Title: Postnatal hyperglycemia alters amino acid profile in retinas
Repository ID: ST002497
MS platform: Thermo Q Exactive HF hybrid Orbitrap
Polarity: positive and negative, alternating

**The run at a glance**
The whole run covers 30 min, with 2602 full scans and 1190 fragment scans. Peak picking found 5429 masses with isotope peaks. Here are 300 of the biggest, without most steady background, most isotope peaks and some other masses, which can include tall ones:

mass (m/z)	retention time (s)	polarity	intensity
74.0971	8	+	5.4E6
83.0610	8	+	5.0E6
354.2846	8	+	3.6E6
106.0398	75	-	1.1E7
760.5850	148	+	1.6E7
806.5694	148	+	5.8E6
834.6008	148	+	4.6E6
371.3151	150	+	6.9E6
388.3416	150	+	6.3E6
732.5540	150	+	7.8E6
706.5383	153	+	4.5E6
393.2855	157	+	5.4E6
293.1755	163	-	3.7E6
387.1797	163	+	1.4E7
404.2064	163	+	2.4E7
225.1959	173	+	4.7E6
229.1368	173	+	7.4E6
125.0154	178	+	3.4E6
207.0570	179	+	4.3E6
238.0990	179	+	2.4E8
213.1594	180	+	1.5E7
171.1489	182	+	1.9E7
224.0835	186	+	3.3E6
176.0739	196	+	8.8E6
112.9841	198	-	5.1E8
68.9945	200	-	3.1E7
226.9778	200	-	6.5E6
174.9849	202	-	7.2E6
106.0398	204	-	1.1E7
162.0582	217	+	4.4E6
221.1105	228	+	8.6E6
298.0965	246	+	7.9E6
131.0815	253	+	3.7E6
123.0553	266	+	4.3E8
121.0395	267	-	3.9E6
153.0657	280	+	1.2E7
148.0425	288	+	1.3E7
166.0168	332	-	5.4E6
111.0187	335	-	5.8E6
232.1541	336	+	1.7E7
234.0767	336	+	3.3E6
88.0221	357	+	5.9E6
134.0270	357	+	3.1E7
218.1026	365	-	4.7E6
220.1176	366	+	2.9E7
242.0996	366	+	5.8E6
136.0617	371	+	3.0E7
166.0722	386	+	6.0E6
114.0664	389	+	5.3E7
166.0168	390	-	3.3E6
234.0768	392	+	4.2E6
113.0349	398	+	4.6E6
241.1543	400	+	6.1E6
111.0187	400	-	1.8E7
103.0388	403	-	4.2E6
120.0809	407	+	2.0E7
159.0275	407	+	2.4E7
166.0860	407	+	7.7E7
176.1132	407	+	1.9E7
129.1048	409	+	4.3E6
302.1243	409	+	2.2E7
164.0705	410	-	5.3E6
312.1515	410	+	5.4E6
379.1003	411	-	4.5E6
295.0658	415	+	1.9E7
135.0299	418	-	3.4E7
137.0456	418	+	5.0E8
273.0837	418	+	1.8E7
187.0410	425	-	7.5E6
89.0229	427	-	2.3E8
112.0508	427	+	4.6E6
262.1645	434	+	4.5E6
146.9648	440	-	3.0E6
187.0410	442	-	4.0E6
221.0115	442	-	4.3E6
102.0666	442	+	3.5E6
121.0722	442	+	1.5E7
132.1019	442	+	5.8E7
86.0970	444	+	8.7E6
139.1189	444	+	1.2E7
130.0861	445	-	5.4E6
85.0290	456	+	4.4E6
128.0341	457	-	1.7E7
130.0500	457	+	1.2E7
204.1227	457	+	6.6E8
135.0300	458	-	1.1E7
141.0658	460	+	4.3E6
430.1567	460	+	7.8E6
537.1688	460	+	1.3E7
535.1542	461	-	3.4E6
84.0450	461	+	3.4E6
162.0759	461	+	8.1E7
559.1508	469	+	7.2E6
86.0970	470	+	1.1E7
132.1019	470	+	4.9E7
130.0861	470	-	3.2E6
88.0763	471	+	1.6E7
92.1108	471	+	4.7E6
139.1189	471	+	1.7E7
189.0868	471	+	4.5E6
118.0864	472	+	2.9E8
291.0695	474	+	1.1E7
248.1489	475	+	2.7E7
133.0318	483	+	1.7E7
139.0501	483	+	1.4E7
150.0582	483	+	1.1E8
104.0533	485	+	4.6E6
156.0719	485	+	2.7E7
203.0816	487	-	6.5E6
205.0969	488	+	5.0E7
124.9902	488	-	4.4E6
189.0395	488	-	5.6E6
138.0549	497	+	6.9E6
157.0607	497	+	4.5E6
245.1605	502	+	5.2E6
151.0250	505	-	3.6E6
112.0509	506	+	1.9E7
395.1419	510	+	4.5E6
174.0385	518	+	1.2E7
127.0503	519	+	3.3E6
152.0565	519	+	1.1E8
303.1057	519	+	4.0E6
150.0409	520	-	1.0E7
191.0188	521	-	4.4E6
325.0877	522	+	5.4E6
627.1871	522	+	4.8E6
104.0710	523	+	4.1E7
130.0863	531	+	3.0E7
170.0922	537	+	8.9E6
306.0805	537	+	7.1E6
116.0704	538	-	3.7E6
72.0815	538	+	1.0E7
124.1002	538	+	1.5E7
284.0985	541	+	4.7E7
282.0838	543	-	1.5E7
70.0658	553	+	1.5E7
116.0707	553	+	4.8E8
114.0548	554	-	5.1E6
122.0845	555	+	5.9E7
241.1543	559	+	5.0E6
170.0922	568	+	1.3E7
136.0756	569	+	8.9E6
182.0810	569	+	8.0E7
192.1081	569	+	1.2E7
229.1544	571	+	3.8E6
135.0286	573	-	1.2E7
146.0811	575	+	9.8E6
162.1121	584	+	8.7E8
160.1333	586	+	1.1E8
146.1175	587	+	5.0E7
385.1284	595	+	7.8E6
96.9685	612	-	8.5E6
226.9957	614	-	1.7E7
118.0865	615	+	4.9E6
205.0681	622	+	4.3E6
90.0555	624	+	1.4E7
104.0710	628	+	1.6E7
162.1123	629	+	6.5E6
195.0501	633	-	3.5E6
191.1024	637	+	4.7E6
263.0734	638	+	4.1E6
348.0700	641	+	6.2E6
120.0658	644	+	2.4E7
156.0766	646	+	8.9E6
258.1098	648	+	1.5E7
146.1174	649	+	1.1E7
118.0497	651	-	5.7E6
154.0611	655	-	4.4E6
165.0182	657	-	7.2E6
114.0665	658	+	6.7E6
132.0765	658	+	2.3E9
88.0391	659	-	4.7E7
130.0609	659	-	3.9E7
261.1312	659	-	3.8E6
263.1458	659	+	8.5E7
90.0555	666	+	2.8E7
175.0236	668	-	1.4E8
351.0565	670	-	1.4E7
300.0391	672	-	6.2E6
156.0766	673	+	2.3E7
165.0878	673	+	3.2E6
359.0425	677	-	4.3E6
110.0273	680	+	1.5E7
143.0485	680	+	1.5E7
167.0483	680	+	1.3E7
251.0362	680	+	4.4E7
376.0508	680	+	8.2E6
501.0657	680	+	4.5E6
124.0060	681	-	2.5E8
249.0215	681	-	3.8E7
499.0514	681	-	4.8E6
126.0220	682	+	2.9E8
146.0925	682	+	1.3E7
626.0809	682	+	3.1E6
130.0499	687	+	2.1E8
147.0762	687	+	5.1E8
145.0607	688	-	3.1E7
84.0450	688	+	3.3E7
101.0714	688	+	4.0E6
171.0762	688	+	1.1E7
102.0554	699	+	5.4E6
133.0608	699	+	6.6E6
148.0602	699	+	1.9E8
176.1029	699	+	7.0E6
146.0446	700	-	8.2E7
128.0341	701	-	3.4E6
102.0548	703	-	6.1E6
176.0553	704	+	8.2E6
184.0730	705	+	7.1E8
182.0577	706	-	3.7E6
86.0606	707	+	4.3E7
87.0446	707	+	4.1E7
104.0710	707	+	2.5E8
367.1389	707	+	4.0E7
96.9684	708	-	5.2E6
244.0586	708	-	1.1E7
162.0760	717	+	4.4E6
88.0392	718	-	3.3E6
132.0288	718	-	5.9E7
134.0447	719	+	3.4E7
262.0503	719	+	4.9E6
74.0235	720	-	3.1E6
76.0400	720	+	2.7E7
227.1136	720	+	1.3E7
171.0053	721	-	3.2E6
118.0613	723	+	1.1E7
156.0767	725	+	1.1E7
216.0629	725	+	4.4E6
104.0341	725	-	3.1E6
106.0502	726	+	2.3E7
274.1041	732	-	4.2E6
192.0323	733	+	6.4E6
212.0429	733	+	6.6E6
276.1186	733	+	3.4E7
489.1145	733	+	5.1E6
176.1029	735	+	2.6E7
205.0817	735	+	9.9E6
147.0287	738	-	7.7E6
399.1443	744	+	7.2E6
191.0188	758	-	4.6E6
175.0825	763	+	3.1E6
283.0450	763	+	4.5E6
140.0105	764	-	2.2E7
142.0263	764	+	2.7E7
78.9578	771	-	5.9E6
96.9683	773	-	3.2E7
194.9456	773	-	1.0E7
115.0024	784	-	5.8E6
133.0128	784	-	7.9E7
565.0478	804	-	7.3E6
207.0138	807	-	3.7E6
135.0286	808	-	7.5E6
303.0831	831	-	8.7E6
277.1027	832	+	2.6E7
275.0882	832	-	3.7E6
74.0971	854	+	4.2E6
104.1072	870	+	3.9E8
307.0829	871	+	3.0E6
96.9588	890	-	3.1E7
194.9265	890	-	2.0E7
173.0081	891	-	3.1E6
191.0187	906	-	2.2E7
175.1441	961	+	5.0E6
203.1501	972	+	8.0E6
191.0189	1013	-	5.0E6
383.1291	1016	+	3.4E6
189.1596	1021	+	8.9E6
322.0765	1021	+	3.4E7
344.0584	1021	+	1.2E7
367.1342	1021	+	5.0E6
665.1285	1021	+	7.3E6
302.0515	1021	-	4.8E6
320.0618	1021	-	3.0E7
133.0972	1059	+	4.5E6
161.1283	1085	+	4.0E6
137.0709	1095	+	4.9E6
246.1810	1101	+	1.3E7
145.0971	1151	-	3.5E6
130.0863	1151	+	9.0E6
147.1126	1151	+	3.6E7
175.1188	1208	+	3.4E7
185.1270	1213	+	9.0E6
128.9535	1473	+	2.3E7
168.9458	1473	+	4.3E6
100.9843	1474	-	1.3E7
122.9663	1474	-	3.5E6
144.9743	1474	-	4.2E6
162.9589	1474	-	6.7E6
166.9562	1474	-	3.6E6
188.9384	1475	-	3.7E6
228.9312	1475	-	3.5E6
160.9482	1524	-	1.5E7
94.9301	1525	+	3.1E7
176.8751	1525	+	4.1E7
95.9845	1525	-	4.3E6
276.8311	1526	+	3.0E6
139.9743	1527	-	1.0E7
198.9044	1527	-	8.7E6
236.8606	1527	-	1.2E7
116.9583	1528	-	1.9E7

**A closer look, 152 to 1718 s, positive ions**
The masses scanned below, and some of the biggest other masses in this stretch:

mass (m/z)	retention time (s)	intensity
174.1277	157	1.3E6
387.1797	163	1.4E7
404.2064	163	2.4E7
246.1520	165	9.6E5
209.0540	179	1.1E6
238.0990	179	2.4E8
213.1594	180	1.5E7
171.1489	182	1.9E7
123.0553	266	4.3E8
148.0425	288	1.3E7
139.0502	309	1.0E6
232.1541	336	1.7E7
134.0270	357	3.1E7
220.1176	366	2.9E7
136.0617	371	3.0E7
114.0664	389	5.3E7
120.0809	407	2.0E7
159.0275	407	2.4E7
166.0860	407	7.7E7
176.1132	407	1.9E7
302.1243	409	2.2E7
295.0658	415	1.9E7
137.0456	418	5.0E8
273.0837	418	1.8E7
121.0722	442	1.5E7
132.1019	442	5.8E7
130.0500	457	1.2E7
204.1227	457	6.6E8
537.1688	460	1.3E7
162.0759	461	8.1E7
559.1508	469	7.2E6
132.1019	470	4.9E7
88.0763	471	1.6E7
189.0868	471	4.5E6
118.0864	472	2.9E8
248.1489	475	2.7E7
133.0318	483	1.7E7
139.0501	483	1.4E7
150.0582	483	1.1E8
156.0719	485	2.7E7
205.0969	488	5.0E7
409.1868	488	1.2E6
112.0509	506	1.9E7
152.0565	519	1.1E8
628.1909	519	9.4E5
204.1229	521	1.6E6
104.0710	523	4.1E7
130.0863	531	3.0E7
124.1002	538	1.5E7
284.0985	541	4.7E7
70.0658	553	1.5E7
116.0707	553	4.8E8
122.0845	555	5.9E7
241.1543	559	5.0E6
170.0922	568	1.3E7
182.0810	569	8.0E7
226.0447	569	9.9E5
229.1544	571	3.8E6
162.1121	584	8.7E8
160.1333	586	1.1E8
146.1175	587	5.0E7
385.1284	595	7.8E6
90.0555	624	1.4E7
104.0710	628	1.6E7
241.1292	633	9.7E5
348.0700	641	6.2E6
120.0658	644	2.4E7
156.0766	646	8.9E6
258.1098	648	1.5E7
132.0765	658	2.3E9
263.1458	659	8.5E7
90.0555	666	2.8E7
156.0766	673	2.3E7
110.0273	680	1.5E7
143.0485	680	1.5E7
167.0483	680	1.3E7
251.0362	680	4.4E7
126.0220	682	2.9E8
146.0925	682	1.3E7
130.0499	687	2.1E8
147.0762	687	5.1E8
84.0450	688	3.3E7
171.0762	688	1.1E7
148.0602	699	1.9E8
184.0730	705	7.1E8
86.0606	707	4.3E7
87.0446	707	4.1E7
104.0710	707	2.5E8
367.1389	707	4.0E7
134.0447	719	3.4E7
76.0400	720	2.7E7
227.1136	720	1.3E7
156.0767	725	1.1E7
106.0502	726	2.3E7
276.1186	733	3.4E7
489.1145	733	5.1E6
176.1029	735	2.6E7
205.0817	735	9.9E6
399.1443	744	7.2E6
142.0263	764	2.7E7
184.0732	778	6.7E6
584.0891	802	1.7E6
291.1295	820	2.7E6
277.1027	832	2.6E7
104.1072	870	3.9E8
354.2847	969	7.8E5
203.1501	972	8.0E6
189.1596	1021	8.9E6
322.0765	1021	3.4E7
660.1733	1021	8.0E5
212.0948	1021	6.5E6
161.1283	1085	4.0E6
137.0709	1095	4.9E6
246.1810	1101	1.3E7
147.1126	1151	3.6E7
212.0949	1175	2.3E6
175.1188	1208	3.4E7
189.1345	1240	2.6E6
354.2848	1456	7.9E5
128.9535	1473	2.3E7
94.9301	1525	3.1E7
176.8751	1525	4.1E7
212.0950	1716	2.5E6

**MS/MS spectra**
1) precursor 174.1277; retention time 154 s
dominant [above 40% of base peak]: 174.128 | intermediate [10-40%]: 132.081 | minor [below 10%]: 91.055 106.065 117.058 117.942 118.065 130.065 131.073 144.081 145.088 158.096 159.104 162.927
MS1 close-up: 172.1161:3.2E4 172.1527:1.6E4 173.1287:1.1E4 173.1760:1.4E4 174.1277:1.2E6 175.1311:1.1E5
[M+H]+ of C12H15N, probably 2,2,4-Trimethyl-1,2-dihydroquinoline, CC1=CC(C)(C)Nc2ccccc21. Likely class: Quinolines and derivatives.
Annotated peaks: 174.128 C12H16N+ precursor | 159.104 C11H13N+• | 158.096 C11H12N+ | 145.088 C10H11N+• | 144.081 C10H10N+ | 132.081 C9H10N+ | 131.073 C9H9N+• | 130.065 C9H8N+ | 118.065 C8H8N+ | 117.058 C8H7N+• | 106.065 C7H8N+ | 91.055 C7H7+
Possible structures for C12H15N [M+H]+ (probability): 2,2,4-Trimethyl-1,2-dihydroquinoline, CC1=CC(C)(C)Nc2ccccc21, p=86% | other, p=14%

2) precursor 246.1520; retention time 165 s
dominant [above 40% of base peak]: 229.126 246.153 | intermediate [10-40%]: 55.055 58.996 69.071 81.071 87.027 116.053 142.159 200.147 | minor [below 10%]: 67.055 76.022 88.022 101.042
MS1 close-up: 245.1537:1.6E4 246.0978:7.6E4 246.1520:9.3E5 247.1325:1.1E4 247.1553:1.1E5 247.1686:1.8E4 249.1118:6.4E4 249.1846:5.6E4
[M+H]+ of C12H23NO2S; best candidate, uncertain: 2-octyl-1,3-thiazolidine-4-carboxylic acid, CCCCCCCCC1NC(C(=O)O)CS1. Likely class: Carboxylic acids and derivatives.
Annotated peaks: 246.153 C12H24NO2S+ precursor | 229.126 C12H21O2S+ | 200.147 C11H22NS+ | 142.159 C9H20N+ | 116.053 C5H10NS+ | 101.042 C5H9S+ | 88.022 C3H6NS+ | 87.027 C4H7S+ | 81.071 C6H9+ | 76.022 C2H6NS+ | 69.071 C5H9+ | 67.055 C5H7+ | 58.996 C2H3S+ | 55.055 C4H7+
Possible structures for C12H23NO2S [M+H]+ (probability): 2-octyl-1,3-thiazolidine-4-carboxylic acid, CCCCCCCCC1NC(C(=O)O)CS1, p=69% | other, p=31%

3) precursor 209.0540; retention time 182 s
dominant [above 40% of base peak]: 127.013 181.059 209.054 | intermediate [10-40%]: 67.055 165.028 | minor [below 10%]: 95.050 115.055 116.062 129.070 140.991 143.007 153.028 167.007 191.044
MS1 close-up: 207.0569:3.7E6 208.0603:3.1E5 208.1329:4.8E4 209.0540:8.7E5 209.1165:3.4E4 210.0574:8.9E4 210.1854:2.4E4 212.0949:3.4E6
The ion is C12H12ClO+. What was isolated is the M+2 isotope of that ion.

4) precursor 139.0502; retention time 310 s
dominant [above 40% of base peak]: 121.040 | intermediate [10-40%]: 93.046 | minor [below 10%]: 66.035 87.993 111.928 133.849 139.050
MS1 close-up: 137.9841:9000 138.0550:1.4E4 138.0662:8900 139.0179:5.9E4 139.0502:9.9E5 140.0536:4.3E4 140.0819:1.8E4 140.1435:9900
[M+H]+ of C6H6N2O2, probably Urocanic acid, O=C(O)C=Cc1cnc[nH]1. Likely class: Azoles.
Annotated peaks: 139.050 C6H7N2O2+ precursor | 121.040 C6H5N2O+ | 93.046 C5H5N2+ | 66.035 C4H4N+
Possible structures for C6H6N2O2 [M+H]+ (probability): Urocanic acid, O=C(O)C=Cc1cnc[nH]1, p=78% | other, p=22%

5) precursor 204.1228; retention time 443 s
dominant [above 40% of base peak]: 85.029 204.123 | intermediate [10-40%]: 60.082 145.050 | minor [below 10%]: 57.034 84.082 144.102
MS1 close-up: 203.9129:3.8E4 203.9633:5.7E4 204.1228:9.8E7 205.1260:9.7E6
[M+H]+ of Acetylcarnitine (C9H17NO4); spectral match. CC(=O)OC(CC(=O)[O-])C[N+](C)(C)C. Class: Fatty Acyls.
Annotated peaks: 204.123 C9H18NO4+ precursor | 145.050 C6H9O4+ | 144.102 C7H14NO2+ | 85.029 C4H5O2+ acylcarnitine marker | 84.082 C5H10N+ | 60.082 C3H10N+ protonated trimethylamine | 57.034 C3H5O+

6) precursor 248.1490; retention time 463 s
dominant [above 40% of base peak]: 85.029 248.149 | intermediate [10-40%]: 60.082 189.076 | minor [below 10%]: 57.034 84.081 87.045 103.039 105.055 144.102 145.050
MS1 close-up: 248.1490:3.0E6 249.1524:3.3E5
CAR 4:0;O, C11H21NO5, [M+H]+ (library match). Class: acylcarnitine.
Annotated peaks: 248.149 C11H22NO5+ precursor | 189.076 C8H13O5+ | 144.102 C7H14NO2+ | 103.039 C4H7O3+ | 85.029 C4H5O2+ | 60.082 C3H10N+

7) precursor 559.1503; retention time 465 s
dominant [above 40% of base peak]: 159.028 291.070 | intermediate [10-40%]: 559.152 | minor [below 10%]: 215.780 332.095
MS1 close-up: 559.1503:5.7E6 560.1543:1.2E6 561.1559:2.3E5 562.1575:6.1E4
The ion is C20H24N8NaO10+.

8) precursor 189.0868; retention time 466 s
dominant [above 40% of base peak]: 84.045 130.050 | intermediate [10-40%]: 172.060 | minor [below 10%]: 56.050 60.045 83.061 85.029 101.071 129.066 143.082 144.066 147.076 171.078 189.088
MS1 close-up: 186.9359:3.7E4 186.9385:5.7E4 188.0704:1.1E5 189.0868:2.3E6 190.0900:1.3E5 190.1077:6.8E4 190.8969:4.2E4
C7H12N2O4, seen as [M+H]+. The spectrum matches Aceglutamide, CC(=O)NC(CCC(N)=O)C(=O)O (MSI level 2). Class: Carboxylic acids and derivatives.
Annotated peaks: 189.088 C7H13N2O4+ precursor | 172.060 C7H10NO4+ | 171.078 C7H11N2O3+ | 147.076 C5H11N2O3+ | 144.066 C6H10NO3+ | 143.082 C6H11N2O2+ | 130.050 C5H8NO3+ | 129.066 C5H9N2O2+ | 101.071 C4H9N2O+ | 84.045 C4H6NO+ | 83.061 C4H7N2+ | 60.045 C2H6NO+

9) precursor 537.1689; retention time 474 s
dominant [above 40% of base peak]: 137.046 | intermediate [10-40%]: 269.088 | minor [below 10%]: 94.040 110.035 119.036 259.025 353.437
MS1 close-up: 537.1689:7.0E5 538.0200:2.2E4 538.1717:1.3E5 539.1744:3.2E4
The ion is C20H25N8O10+. Likely class: Purine nucleosides.
Annotated peaks: 137.046 C5H5N4O+

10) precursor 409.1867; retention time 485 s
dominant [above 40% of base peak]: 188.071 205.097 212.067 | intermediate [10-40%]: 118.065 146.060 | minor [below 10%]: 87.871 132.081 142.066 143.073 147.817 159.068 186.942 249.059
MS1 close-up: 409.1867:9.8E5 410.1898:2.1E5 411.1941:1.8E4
The ion is C22H25N4O4+.
Annotated peaks: 212.067 C8H10N3O4+ | 205.097 C11H13N2O2+ | 188.071 C11H10NO2+ | 159.068 C8H7N4+ | 146.060 C9H8NO+ | 142.066 C10H8N+ | 132.081 C9H10N+ | 118.065 C8H8N+

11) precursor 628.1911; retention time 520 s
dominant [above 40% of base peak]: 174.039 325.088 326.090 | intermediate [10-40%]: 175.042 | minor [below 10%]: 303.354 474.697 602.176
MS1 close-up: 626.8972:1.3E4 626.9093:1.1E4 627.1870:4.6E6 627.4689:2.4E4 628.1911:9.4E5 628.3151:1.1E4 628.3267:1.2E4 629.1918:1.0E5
Candidate ion formulas, none certain: C40H29F3NOS+, score 0.13. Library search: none.

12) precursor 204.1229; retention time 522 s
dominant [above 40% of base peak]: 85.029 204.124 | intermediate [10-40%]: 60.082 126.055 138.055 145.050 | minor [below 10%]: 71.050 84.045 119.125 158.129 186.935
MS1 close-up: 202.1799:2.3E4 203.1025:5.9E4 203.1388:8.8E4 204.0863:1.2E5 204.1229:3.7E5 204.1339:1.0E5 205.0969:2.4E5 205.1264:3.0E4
[M]+ of C9H18NO4; a weak lead is Acetylcarnitine, CC(=O)OC(CC(=O)O)C[N+](C)(C)C or something close to it. Likely class: Fatty Acyls.
Annotated peaks: 204.124 C9H18NO4+ precursor | 145.050 C6H9O4+ | 138.055 C7H8NO2+ | 126.055 C6H8NO2+ | 85.029 C4H5O2+ | 84.045 C4H6NO+ | 71.050 C4H7O+ | 60.082 C3H10N+

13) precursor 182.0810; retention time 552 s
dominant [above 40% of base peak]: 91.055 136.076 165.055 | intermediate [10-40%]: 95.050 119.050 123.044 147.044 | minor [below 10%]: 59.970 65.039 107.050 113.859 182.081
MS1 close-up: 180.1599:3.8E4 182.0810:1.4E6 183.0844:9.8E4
Putatively Tyrosine (C9H11NO3, [M+H]+): NC(Cc1ccc(O)cc1)C(=O)O. Class: Carboxylic acids and derivatives.
Annotated peaks: 182.081 C9H12NO3+ precursor | 165.055 C9H9O3+ | 147.044 C9H7O2+ | 136.076 C8H10NO+ | 123.044 C7H7O2+ | 119.050 C8H7O+ | 107.050 C7H7O+ | 95.050 C6H7O+ | 91.055 C7H7+

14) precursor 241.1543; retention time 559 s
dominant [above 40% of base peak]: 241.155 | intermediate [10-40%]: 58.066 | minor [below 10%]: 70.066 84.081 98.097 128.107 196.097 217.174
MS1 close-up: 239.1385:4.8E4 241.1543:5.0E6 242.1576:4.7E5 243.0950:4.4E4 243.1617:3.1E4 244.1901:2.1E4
The ion is C12H21N2O3+. Likely class: Carboxylic acids and derivatives.
Annotated peaks: 241.155 C12H21N2O3+ precursor | 196.097 C10H14NO3+ | 84.081 C5H10N+ | 70.066 C4H8N+ | 58.066 C3H8N+

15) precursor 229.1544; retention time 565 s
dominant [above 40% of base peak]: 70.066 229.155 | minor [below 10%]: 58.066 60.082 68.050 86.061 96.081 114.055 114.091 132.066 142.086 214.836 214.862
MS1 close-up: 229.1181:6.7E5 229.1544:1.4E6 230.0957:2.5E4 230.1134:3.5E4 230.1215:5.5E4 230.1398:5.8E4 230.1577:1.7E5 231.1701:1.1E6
The ion is C11H21N2O3+.
Annotated peaks: 229.155 C11H21N2O3+ precursor | 142.086 C7H12NO2+ | 132.066 C5H10NO3+ | 70.066 C4H8N+ | 58.066 C3H8N+

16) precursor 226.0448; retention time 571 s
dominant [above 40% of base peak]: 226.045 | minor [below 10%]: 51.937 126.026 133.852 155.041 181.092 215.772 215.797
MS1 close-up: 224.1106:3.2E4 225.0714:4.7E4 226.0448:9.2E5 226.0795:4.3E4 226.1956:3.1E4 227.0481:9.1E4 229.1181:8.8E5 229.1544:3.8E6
This mass peaks at the same time as that of scan 13, and together they fit one molecule, C9H11NO3, as [M+H]+ there and [M+2Na-H]+ here. Without that clue: Reads as inorganic or metal-containing ion.

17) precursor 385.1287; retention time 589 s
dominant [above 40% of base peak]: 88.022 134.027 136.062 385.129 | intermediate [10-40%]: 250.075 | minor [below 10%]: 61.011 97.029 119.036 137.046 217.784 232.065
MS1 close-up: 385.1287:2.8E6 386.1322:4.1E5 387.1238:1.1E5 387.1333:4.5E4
S-adenosylhomocysteine, C14H20N6O5S, [M+H]+, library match (level 2). SMILES n1cn(C2OC(CSCCC(N)C(=O)O)C(O)C2O)c2ncnc(N)c12. Class: 5-deoxyribonucleosides.
Annotated peaks: 385.129 C14H21N6O5S+ precursor | 250.075 C9H16NO5S+ (*C1OC(CSCCC(N)C(=O)O)C(O)C1O) | 232.065 C9H14NO4S+ | 137.046 C5H5N4O+ | 136.062 C5H6N5+ protonated adenine | 134.027 C4H8NO2S+ (*SCCC(N)C(=O)O) | 119.036 C5H3N4+ | 97.029 C5H5O2+ | 88.022 C3H6NS+

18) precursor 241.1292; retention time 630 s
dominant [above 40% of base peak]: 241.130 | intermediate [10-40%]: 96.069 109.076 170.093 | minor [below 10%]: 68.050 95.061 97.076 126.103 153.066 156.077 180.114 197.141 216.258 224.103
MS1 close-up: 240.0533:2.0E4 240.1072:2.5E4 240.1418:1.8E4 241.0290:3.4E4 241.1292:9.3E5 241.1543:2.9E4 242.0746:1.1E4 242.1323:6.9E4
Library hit: Anserine; C10H16N4O3; [M+H]+; C(Cc1cncn1C)(N=C(O)CCN)C(=O)O. Class: Peptidomimetics.
Annotated peaks: 241.130 C10H17N4O3+ precursor | 224.103 C10H14N3O3+ | 197.141 C9H17N4O+ | 180.114 C9H14N3O+ | 170.093 C7H12N3O2+ | 153.066 C7H9N2O2+ (*C(Cc1cncn1C)C(=O)O) | 126.103 C6H12N3+ | 109.076 C6H9N2+ | 97.076 C5H9N2+ (*Cc1cncn1C) | 95.061 C5H7N2+ (*Cc1cncn1C) | 68.050 C4H6N+

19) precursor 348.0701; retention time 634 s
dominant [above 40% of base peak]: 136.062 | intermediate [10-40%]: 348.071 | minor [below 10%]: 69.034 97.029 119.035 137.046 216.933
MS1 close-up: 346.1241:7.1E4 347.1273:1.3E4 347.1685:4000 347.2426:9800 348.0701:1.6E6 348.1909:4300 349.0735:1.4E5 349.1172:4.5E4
[M+H]+, C10H14N5O7P, Nc1ncnc2c1ncn2C1OC(COP(=O)(O)O)C(O)C1O, adenosine 5'-monophosphate [level 2] The isomer 3'-AMP (Nc1ncnc2c1ncn2C1OC(CO)C(OP(=O)(O)O)C1O) fits about as well. Compound class: Nucleosides, nucleotides, and analogues > Purine nucleotides.
Annotated peaks: 348.071 C10H15N5O7P+ precursor | 137.046 C5H5N4O+ | 136.062 C5H6N5+ | 119.035 C5H3N4+ | 97.029 C5H5O2+ | 69.034 C4H5O+

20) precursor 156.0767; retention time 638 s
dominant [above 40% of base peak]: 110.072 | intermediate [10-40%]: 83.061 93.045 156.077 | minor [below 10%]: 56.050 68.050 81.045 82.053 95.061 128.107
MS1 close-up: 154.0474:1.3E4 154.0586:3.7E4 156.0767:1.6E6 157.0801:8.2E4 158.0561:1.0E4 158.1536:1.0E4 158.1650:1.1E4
C6H9N3O2, seen as [M+H]+. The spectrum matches histidine, NC(Cc1cnc[nH]1)C(=O)O (MSI level 2). Compound class: Organic acids and derivatives / Carboxylic acids and derivatives.
Annotated peaks: 156.077 C6H10N3O2+ precursor | 110.072 C5H8N3+ histidine immonium | 95.061 C5H7N2+ | 93.045 C5H5N2+ | 83.061 C4H7N2+ (*Cc1cnc[nH]1) | 81.045 C4H5N2+ (*Cc1cnc[nH]1) | 68.050 C4H6N+ | 56.050 C3H6N+

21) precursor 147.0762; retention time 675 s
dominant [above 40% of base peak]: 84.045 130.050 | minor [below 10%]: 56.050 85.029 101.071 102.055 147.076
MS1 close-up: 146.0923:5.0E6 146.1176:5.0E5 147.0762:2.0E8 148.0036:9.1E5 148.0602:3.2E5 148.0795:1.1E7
[M+H]+, C5H10N2O3, N=C(O)CCC(N)C(=O)O, Glutamine [level 2]. Compound class: Organic acids and derivatives > Carboxylic acids and derivatives.
Annotated peaks: 147.076 C5H11N2O3+ precursor | 130.050 C5H8NO3+ | 102.055 C4H8NO2+ | 101.071 C4H9N2O+ | 85.029 C4H5O2+ | 84.045 C4H6NO+ | 56.050 C3H6N+

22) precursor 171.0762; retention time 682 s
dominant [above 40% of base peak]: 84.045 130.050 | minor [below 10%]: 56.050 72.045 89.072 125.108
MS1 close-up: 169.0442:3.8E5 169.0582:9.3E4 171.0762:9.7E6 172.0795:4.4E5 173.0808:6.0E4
The ion is C7H11N2O3+.
Annotated peaks: 130.050 C5H8NO3+ | 84.045 C4H6NO+ | 56.050 C3H6N+

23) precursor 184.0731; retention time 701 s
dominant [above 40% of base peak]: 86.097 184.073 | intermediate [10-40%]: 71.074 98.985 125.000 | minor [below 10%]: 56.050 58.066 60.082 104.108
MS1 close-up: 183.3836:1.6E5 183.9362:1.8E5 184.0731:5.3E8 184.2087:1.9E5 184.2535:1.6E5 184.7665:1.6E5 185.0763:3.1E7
The ion is C5H15NO4P+.
Annotated peaks: 184.073 C5H15NO4P+ precursor | 125.000 C2H6O4P+ | 98.985 H4O4P+ | 86.097 C5H12N+ | 60.082 C3H10N+ | 56.050 C3H6N+

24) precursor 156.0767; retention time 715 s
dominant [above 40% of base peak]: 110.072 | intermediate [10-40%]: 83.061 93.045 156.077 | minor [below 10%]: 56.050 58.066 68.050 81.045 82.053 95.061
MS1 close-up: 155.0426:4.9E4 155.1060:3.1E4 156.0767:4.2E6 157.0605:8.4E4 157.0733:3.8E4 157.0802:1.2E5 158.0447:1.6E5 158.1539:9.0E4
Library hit: histidine; C6H9N3O2; [M+H]+; NC(Cc1cnc[nH]1)C(=O)O. Class: Organic acids and derivatives / Carboxylic acids and derivatives.
Annotated peaks: 156.077 C6H10N3O2+ precursor | 110.072 C5H8N3+ histidine immonium | 95.061 C5H7N2+ | 93.045 C5H5N2+ | 83.061 C4H7N2+ (*Cc1cnc[nH]1) | 81.045 C4H5N2+ (*Cc1cnc[nH]1) | 68.050 C4H6N+ | 56.050 C3H6N+

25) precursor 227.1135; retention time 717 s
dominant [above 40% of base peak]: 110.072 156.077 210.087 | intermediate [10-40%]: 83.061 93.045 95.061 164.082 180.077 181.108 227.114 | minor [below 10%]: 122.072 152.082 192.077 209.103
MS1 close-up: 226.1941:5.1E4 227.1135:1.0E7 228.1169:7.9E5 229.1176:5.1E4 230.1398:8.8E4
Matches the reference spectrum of Carnosine. Formula C9H14N4O3, ion [M+H]+, structure c1(CC(N=C(O)CCN)C(=O)O)cnc[nH]1. No standard was run, so an isomer is possible. (Organic acids and derivatives > Peptidomimetics).
Annotated peaks: 227.114 C9H15N4O3+ precursor | 210.087 C9H12N3O3+ | 209.103 C9H13N4O2+ | 192.077 C9H10N3O2+ | 181.108 C8H13N4O+ | 180.077 C8H10N3O2+ | 164.082 C8H10N3O+ | 156.077 C6H10N3O2+ | 152.082 C7H10N3O+ | 122.072 C6H8N3+ | 110.072 C5H8N3+ histidine immonium | 95.061 C5H7N2+ | 93.045 C5H5N2+ | 83.061 C4H7N2+ (*Cc1cnc[nH]1)

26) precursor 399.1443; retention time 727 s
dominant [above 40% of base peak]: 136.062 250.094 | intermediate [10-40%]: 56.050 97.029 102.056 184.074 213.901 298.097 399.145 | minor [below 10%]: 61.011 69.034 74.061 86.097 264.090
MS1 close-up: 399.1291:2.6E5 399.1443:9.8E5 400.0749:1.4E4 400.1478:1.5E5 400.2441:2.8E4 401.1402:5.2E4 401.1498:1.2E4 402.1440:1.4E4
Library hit: S-adenosyl-L-methionine; C15H23N6O5S; [M]+; C[S+](CCC(N)C(=O)O)CC1OC(n2cnc3c(N)ncnc32)C(O)C1O. Class: Nucleosides, nucleotides, and analogues > 5-deoxyribonucleosides.
Annotated peaks: 399.145 C15H23N6O5S+ precursor | 298.097 C11H16N5O3S+ | 264.090 C10H18NO5S+ | 250.094 C10H12N5O3+ (*CC1OC(n2cnc3c(N)ncnc32)C(O)C1O) | 136.062 C5H6N5+ protonated adenine | 102.056 C4H8NO2+ (*CCC(N)C(=O)O) | 97.029 C5H5O2+ | 74.061 C3H8NO+ | 69.034 C4H5O+ | 61.011 C2H5S+ | 56.050 C3H6N+

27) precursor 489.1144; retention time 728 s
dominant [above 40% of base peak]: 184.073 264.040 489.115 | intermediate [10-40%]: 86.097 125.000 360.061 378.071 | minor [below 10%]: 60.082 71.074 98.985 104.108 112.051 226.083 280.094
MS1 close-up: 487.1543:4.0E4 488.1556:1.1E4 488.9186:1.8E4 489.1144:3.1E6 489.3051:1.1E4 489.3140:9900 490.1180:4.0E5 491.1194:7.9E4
Level 2: Citicoline | C14H27N4O11P2 | [M]+ | C[N+](C)(C)CCOP(=O)(O)OP(=O)(O)OCC1OC(n2ccc(N)nc2=O)C(O)C1O. Class: Nucleosides, nucleotides, and analogues / Pyrimidine nucleotides.
Annotated peaks: 489.115 C14H27N4O11P2+ precursor | 226.083 C9H12N3O4+ (*CC1OC(n2ccc(N)nc2=O)C(O)C1O) | 184.073 C5H15NO4P+ phosphocholine head group | 125.000 C2H6O4P+ | 112.051 C4H6N3O+ (*n1ccc(N)nc1=O) | 104.108 C5H14NO+ choline | 98.985 H4O4P+ | 86.097 C5H12N+ | 60.082 C3H10N+ protonated trimethylamine

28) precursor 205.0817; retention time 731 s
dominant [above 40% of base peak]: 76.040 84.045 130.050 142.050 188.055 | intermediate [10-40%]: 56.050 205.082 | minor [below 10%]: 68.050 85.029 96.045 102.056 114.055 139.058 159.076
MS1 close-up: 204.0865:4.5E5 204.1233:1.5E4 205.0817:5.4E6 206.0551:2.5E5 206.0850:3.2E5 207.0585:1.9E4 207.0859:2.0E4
C7H12N2O5, seen as [M+H]+. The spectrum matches Glutamylglycine, NC(CCC(=O)NCC(=O)O)C(=O)O (MSI level 2). (Organic acids and derivatives / Carboxylic acids and derivatives).
Annotated peaks: 205.082 C7H13N2O5+ precursor | 188.055 C7H10NO5+ | 159.076 C6H11N2O3+ | 142.050 C6H8NO3+ | 130.050 C5H8NO3+ | 114.055 C5H8NO2+ | 102.056 C4H8NO2+ (*CCC(N)C(=O)O) | 96.045 C5H6NO+ | 85.029 C4H5O2+ | 84.045 C4H6NO+ | 76.040 C2H6NO2+ | 68.050 C4H6N+ | 56.050 C3H6N+

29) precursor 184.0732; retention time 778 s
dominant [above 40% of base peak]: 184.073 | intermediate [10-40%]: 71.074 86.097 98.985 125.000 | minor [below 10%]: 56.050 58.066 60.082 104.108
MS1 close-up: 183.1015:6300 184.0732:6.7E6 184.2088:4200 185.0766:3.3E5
The ion is C5H15NO4P+.
Annotated peaks: 184.073 C5H15NO4P+ precursor | 125.000 C2H6O4P+ | 104.108 C5H14NO+ | 98.985 H4O4P+ | 86.097 C5H12N+ | 60.082 C3H10N+

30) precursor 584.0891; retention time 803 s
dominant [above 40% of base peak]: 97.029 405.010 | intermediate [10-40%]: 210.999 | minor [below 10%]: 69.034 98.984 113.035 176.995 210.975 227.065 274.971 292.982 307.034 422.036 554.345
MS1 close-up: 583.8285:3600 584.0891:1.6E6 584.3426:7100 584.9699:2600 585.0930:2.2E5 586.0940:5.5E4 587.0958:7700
Level 3: C15H24N2O17P2 | [M+NH4]+ | Uridine diphosphate glucose or isomer | O(C1OC(CO)C(O)C(O)C1O)P(=O)(O)OP(=O)(O)OCC1OC(n2ccc(=O)[nH]c2=O)C(O)C1O. Class: Pyrimidine nucleotides.
Annotated peaks: 405.010 C9H15N2O12P2+ | 274.971 C7H4N2O8P+ | 176.995 C5H6O5P+ | 113.035 C4H5N2O2+ | 97.029 C5H5O2+

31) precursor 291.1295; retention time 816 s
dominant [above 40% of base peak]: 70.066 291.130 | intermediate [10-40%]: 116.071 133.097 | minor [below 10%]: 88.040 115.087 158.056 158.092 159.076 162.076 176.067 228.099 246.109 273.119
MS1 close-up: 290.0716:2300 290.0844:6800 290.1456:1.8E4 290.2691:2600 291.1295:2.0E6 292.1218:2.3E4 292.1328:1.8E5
Argininosuccinic acid, N=C(NCCCC(N)C(=O)O)NC(CC(=O)O)C(=O)O; C10H18N4O6, [M+H]+. No standard was run. Likely class: Carboxylic acids and derivatives.
Annotated peaks: 291.130 C10H19N4O6+ precursor | 273.119 C10H17N4O5+ | 246.109 C9H16N3O5+ | 228.099 C9H14N3O4+ | 176.067 C5H10N3O4+ (*NC(=N)NC(CC(=O)O)C(=O)O) | 162.076 C6H12NO4+ | 159.076 C6H11N2O3+ | 158.092 C6H12N3O2+ (*C(=N)NCCCC(N)C(=O)O) | 158.056 C5H8N3O3+ | 133.097 C5H13N2O2+ (*NCCCC(N)C(=O)O) | 116.071 C5H10NO2+ (*CCCC(N)C(=O)O) | 115.087 C5H11N2O+ | 88.040 C3H6NO2+ | 70.066 C4H8N+
Possible structures for C10H18N4O6 [M+H]+ (probability): Argininosuccinic acid, N=C(NCCCC(N)C(=O)O)NC(CC(=O)O)C(=O)O, p=97% | other, p=3%

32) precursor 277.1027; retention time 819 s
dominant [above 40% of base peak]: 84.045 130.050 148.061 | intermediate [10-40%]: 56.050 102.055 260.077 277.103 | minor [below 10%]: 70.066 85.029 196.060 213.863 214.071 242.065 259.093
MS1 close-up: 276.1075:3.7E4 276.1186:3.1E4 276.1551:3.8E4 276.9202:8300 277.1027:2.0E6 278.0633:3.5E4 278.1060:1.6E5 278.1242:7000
[M+H]+, C10H16N2O7, NC(CCC(=O)NC(CCC(=O)O)C(=O)O)C(=O)O, .gamma.-Glutamyl-L-glutamic Acid [level 2] Regioisomers cannot be ruled out by MS2. (Organic acids and derivatives / Carboxylic acids and derivatives).
Annotated peaks: 277.103 C10H17N2O7+ precursor | 260.077 C10H14NO7+ | 259.093 C10H15N2O6+ | 214.071 C9H12NO5+ | 196.060 C9H10NO4+ | 148.061 C5H10NO4+ (*NC(CCC(=O)O)C(=O)O) | 130.050 C5H8NO3+ (*C(=O)CCC(N)C(=O)O) | 102.055 C4H8NO2+ (*CCC(N)C(=O)O) | 85.029 C4H5O2+ | 84.045 C4H6NO+ | 70.066 C4H8N+ | 56.050 C3H6N+

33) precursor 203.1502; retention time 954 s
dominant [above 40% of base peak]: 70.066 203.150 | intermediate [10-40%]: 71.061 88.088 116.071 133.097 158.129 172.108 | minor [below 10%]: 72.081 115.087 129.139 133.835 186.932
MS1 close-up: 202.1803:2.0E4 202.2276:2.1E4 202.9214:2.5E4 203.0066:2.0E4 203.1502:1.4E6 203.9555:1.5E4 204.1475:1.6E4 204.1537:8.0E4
Level 2: Symmetric dimethylarginine | C8H18N4O2 | [M+H]+ | CN=C(NC)NCCCC(N)C(=O)O Could also be N,N-dimethylarginine (CN(C)C(=N)NCCCC(N)C(=O)O). (Organic acids and derivatives / Carboxylic acids and derivatives).
Annotated peaks: 203.150 C8H19N4O2+ precursor | 172.108 C7H14N3O2+ | 158.129 C7H16N3O+ | 133.097 C5H13N2O2+ | 116.071 C5H10NO2+ | 115.087 C5H11N2O+ | 88.088 C3H10N3+ | 72.081 C4H10N+ | 71.061 C3H7N2+ | 70.066 C4H8N+

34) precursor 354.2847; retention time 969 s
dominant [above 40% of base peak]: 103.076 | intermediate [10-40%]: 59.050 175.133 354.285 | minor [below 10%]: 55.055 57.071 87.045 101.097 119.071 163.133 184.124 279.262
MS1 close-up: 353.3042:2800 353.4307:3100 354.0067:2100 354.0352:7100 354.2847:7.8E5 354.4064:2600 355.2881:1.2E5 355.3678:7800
Ion C17H40NO6+, likely [M+NH4]+ of C17H36O6; structure open. Likely class: Organooxygen compounds.
Annotated peaks: 354.285 C17H40NO6+ precursor | 175.133 C9H19O3+ | 103.076 C5H11O2+ | 87.045 C4H7O2+ | 59.050 C3H7O+ | 57.071 C4H9+
Possible structures for C17H36O6 [M+NH4]+ (probability): CCCCOCCOCCOCOCCOCCOCCCC, p=42% | other, p=58%

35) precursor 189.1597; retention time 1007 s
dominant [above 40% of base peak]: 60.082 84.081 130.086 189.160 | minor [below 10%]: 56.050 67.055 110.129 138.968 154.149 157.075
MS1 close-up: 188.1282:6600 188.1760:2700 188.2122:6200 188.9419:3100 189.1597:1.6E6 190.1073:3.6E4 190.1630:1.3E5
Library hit: Nepsilon,nepsilon,nepsilon-trimethyllysine; C9H20N2O2; [M+H]+; C[N+](C)(C)CCCCC(N)C(=O)[O-]. Belongs to Carboxylic acids and derivatives.
Annotated peaks: 189.160 C9H21N2O2+ precursor | 130.086 C6H12NO2+ | 84.081 C5H10N+ | 67.055 C5H7+ | 60.082 C3H10N+ protonated trimethylamine | 56.050 C3H6N+

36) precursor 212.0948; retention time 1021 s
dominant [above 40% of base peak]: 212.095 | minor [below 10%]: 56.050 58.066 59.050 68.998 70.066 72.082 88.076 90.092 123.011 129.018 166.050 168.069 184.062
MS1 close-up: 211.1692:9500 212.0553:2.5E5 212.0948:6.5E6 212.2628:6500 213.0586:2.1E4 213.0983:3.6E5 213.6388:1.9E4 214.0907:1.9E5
The ion is C7H18NO4S+. Likely class: Organic sulfonic acids and derivatives.
Annotated peaks: 212.095 C7H18NO4S+ precursor | 168.069 C5H14NO3S+ | 123.011 C3H7O3S+ | 90.092 C4H12NO+ | 88.076 C4H10NO+ | 72.082 C4H10N+ | 70.066 C4H8N+ | 68.998 C3HO2+ | 59.050 C3H7O+ | 58.066 C3H8N+ | 56.050 C3H6N+
Possible structures for C7H17NO4S [M+H]+ (probability): C[N+](C)(CCO)CCCS(=O)(=O)[O-], p=31% | CCN(CCO)CCCS(=O)(=O)O (in silico), p=7% | other, p=62%

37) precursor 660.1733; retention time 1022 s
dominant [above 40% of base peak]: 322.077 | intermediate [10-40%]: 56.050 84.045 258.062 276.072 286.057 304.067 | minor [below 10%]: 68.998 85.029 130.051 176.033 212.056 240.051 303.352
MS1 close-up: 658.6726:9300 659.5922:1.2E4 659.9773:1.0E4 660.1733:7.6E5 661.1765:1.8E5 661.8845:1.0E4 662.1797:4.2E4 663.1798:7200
Ion formula probably C22H34N3O20+. This ion alone may not settle the call.
Annotated peaks: 322.077 C11H16NO10+ | 304.067 C11H14NO9+ | 286.057 C11H12NO8+ | 276.072 C10H14NO8+ | 258.062 C10H12NO7+ | 240.051 C10H10NO6+ | 212.056 C9H10NO5+ | 130.051 C5H8NO3+ | 84.045 C4H6NO+ | 56.050 C3H6N+

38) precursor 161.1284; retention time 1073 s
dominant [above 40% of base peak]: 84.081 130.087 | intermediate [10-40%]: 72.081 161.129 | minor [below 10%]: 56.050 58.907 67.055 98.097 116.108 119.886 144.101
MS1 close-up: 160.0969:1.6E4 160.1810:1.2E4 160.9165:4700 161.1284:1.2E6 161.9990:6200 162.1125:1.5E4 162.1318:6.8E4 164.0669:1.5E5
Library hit: N-Methyllysine; C7H16N2O2; [M+H]+; C(N)(CCCCNC)C(=O)O. Compound class: Organic acids and derivatives > Carboxylic acids and derivatives.
Annotated peaks: 161.129 C7H17N2O2+ precursor | 130.087 C6H12NO2+ | 116.108 C6H14NO+ | 98.097 C6H12N+ | 84.081 C5H10N+ | 67.055 C5H7+ | 56.050 C3H6N+

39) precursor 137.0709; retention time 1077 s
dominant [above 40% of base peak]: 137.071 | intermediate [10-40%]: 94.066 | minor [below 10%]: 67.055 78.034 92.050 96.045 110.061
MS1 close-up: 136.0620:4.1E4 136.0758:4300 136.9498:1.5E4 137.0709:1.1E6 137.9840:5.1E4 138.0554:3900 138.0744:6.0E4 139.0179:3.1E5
[M]+ of C7H9N2O, probably 1-Methylnicotinamide, C[n+]1cccc(C(N)=O)c1. Likely class: Pyridines and derivatives.
Annotated peaks: 137.071 C7H9N2O+ precursor | 110.061 C6H8NO+ | 96.045 C5H6NO+ | 94.066 C6H8N+ | 92.050 C6H6N+ | 78.034 C5H4N+ | 67.055 C5H7+
Possible structures for C7H9N2O [M]+ (probability): 1-Methylnicotinamide, C[n+]1cccc(C(N)=O)c1, p=89% | other, p=11%

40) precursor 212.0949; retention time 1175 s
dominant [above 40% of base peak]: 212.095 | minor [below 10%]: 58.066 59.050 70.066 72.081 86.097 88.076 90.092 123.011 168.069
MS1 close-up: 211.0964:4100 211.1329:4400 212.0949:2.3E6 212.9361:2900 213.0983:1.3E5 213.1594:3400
The ion is C7H18NO4S+. Likely class: Organic sulfonic acids and derivatives.
Annotated peaks: 212.095 C7H18NO4S+ precursor | 168.069 C5H14NO3S+ | 123.011 C3H7O3S+ | 90.092 C4H12NO+ | 88.076 C4H10NO+ | 86.097 C5H12N+ | 72.081 C4H10N+ | 70.066 C4H8N+ | 59.050 C3H7O+ | 58.066 C3H8N+

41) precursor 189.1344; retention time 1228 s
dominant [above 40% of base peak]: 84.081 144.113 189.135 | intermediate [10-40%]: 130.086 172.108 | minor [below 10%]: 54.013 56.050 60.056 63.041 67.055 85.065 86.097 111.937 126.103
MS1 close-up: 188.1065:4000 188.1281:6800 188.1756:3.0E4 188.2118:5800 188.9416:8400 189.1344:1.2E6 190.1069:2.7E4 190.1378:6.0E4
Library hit: Homoarginine; C7H16N4O2; [M+H]+; N=C(N)NCCCCC(N)C(=O)O. Class: Organic acids and derivatives / Carboxylic acids and derivatives.
Annotated peaks: 189.135 C7H17N4O2+ precursor | 172.108 C7H14N3O2+ | 144.113 C6H14N3O+ | 130.086 C6H12NO2+ (*CCCCC(N)C(=O)O) | 126.103 C6H12N3+ | 86.097 C5H12N+ | 85.065 C5H9O+ | 84.081 C5H10N+ | 67.055 C5H7+ | 56.050 C3H6N+

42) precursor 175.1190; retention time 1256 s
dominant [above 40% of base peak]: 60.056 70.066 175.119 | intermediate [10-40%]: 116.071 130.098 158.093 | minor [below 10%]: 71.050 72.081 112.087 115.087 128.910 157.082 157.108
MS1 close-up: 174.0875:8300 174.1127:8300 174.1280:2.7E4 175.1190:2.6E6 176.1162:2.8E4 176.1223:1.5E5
C6H14N4O2, seen as [M+H]+. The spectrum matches Arginine, N=C(N)NCCCC(N)C(=O)O (MSI level 2). (Carboxylic acids and derivatives).
Annotated peaks: 175.119 C6H15N4O2+ precursor | 158.093 C6H12N3O2+ | 130.098 C5H12N3O+ | 116.071 C5H10NO2+ (*CCCC(N)C(=O)O) | 115.087 C5H11N2O+ | 112.087 C5H10N3+ | 72.081 C4H10N+ | 71.050 C4H7O+ | 70.066 C4H8N+

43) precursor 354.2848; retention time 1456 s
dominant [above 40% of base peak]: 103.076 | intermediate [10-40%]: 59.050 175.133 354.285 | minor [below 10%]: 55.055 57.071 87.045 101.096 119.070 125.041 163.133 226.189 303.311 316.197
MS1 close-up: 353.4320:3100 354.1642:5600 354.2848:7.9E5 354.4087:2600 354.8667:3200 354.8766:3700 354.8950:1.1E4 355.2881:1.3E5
Ion C17H40NO6+, likely [M+NH4]+ of C17H36O6; structure open. Likely class: Organooxygen compounds.
Annotated peaks: 354.285 C17H40NO6+ precursor | 175.133 C9H19O3+ | 103.076 C5H11O2+ | 87.045 C4H7O2+ | 59.050 C3H7O+
Possible structures for C17H36O6 [M+NH4]+ (probability): CCCCOCCOCCOCOCCOCCOCCCC, p=42% | other, p=58%

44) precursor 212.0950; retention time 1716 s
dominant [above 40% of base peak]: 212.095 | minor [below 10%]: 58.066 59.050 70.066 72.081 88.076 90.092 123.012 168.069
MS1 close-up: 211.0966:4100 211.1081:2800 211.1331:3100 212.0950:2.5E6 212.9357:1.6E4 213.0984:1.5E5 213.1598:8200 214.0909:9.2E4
The ion is C7H18NO4S+.
Annotated peaks: 212.095 C7H18NO4S+ precursor | 168.069 C5H14NO3S+ | 123.012 C3H7O3S+ | 90.092 C4H12NO+ | 88.076 C4H10NO+ | 72.081 C4H10N+ | 70.066 C4H8N+ | 59.050 C3H7O+ | 58.066 C3H8N+

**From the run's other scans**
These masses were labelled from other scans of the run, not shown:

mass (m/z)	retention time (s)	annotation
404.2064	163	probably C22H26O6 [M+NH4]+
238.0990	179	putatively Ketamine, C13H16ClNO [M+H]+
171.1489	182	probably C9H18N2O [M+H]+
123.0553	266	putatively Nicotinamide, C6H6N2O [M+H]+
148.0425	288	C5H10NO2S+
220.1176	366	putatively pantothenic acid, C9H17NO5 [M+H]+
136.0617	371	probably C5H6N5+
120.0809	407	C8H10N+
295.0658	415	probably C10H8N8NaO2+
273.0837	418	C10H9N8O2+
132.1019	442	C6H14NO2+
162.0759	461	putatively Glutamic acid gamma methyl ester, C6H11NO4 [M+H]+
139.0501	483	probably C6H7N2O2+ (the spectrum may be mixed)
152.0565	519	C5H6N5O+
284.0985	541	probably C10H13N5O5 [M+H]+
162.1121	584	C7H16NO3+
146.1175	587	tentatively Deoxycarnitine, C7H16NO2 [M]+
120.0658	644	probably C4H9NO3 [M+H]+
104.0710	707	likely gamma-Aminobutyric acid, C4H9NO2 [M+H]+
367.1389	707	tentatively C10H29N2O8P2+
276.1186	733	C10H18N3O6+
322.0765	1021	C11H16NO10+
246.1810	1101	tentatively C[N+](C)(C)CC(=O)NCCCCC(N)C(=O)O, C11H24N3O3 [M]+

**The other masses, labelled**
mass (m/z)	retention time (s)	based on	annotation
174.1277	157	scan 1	likely 2,2,4-Trimethyl-1,2-dihydroquinoline, C12H15N [M+H]+, usually a lab contaminant
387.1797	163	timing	probably [M+H]+ of the molecule that gives 404.2064 (C22H26O6)
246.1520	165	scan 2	tentatively 2-octyl-1,3-thiazolidine-4-carboxylic acid, C12H23NO2S [M+H]+
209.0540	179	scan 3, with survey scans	probably an isotope peak of 207.0570
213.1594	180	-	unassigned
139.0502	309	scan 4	likely Urocanic acid, C6H6N2O2 [M+H]+
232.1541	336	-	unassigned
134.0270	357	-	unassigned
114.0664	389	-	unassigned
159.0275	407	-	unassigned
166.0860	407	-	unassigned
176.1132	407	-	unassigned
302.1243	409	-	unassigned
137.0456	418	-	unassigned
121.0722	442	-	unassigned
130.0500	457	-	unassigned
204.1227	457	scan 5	putatively Acetylcarnitine, C9H17NO4 [M+H]+
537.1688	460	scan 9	C20H25N8O10+
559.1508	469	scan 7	C20H24N8NaO10+
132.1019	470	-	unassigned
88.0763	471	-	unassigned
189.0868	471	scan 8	putatively Aceglutamide, C7H12N2O4 [M+H]+
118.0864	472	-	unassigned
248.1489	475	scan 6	putatively CAR 4:0;O, C11H21NO5 [M+H]+
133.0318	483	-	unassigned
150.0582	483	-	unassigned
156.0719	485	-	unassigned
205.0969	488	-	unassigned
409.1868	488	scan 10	C22H25N4O4+
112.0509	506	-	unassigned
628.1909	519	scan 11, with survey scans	probably an isotope peak of 627.1871
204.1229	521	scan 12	tentatively Acetylcarnitine or an isomer, C9H18NO4 [M]+
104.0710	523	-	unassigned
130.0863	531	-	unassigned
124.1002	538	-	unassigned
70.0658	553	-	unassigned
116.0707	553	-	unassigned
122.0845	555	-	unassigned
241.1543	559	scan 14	C12H21N2O3+
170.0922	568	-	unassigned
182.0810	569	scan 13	putatively Tyrosine, C9H11NO3 [M+H]+
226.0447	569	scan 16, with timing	probably [M+2Na-H]+ of the molecule that gives 182.0810 (putatively Tyrosine)
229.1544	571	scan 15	C11H21N2O3+
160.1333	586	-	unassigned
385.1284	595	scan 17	putatively S-adenosylhomocysteine, C14H20N6O5S [M+H]+
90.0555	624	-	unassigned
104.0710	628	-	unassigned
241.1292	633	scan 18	putatively Anserine, C10H16N4O3 [M+H]+
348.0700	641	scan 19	putatively adenosine 5'-monophosphate or an isomer, C10H14N5O7P [M+H]+
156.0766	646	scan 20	putatively histidine, C6H9N3O2 [M+H]+
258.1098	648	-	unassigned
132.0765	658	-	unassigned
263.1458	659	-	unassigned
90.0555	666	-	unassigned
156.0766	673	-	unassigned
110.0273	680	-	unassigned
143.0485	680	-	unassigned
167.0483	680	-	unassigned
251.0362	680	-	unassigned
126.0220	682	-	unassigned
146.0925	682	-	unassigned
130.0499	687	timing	probably [M+H-NH3]+ of the molecule that gives 147.0762 (putatively Glutamine)
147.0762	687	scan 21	putatively Glutamine, C5H10N2O3 [M+H]+
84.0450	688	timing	probably an in-source fragment of the molecule that gives 147.0762 (putatively Glutamine)
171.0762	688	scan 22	C7H11N2O3+
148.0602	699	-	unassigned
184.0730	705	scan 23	C5H15NO4P+
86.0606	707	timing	probably [M+H-H2O]+ of the molecule that gives 104.0710 (likely gamma-Aminobutyric acid)
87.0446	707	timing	probably [M+H-NH3]+ of the molecule that gives 104.0710 (likely gamma-Aminobutyric acid)
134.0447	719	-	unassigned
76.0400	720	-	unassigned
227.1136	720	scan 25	putatively Carnosine, C9H14N4O3 [M+H]+
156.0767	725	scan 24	putatively histidine, C6H9N3O2 [M+H]+
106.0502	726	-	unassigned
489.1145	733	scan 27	putatively Citicoline, C14H27N4O11P2 [M]+
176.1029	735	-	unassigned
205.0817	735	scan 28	putatively Glutamylglycine, C7H12N2O5 [M+H]+
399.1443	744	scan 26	putatively S-adenosyl-L-methionine, C15H23N6O5S [M]+
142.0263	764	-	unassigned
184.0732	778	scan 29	C5H15NO4P+
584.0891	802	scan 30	tentatively Uridine diphosphate glucose or an isomer, C15H24N2O17P2 [M+NH4]+
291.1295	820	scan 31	Argininosuccinic acid, C10H18N4O6 [M+H]+
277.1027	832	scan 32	putatively .gamma.-Glutamyl-L-glutamic Acid, C10H16N2O7 [M+H]+
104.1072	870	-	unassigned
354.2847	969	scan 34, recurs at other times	probably C17H36O6 [M+NH4]+ (perhaps background, or a peak's tail)
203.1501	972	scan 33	putatively Symmetric dimethylarginine or an isomer, C8H18N4O2 [M+H]+
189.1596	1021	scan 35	putatively Nepsilon,nepsilon,nepsilon-trimethyllysine, C9H20N2O2 [M+H]+
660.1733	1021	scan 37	tentatively C22H34N3O20+
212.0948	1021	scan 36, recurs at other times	C7H18NO4S+ (perhaps background, or a peak's tail)
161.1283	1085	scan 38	putatively N-Methyllysine, C7H16N2O2 [M+H]+
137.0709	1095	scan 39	likely 1-Methylnicotinamide, C7H9N2O [M]+
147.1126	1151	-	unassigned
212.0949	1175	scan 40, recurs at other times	C7H18NO4S+ (perhaps background, or a peak's tail)
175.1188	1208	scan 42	putatively Arginine, C6H14N4O2 [M+H]+
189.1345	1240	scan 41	putatively Homoarginine, C7H16N4O2 [M+H]+
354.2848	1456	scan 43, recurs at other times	probably C17H36O6 [M+NH4]+ (perhaps background, or a peak's tail)
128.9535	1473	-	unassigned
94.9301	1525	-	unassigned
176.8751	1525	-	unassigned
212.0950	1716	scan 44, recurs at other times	C7H18NO4S+ (perhaps background, or a peak's tail)

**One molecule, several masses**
- At 163 s, 2 masses probably come from one molecule, C22H26O6: 404.2064 [M+NH4]+ and 387.1797 [M+H]+.
- At 569 s, 2 masses probably come from one molecule, putatively Tyrosine (C9H11NO3): 182.0810 [M+H]+ and 226.0447 [M+2Na-H]+.
- At 687 s, 3 masses probably come from one molecule, putatively Glutamine (C5H10N2O3): 147.0762 [M+H]+, 130.0499 [M+H-NH3]+ and 84.0450 fragment.
- At 707 s, 3 masses probably come from one molecule, likely gamma-Aminobutyric acid (C4H9NO2): 104.0710 [M+H]+, 86.0606 [M+H-H2O]+ and 87.0446 [M+H-NH3]+.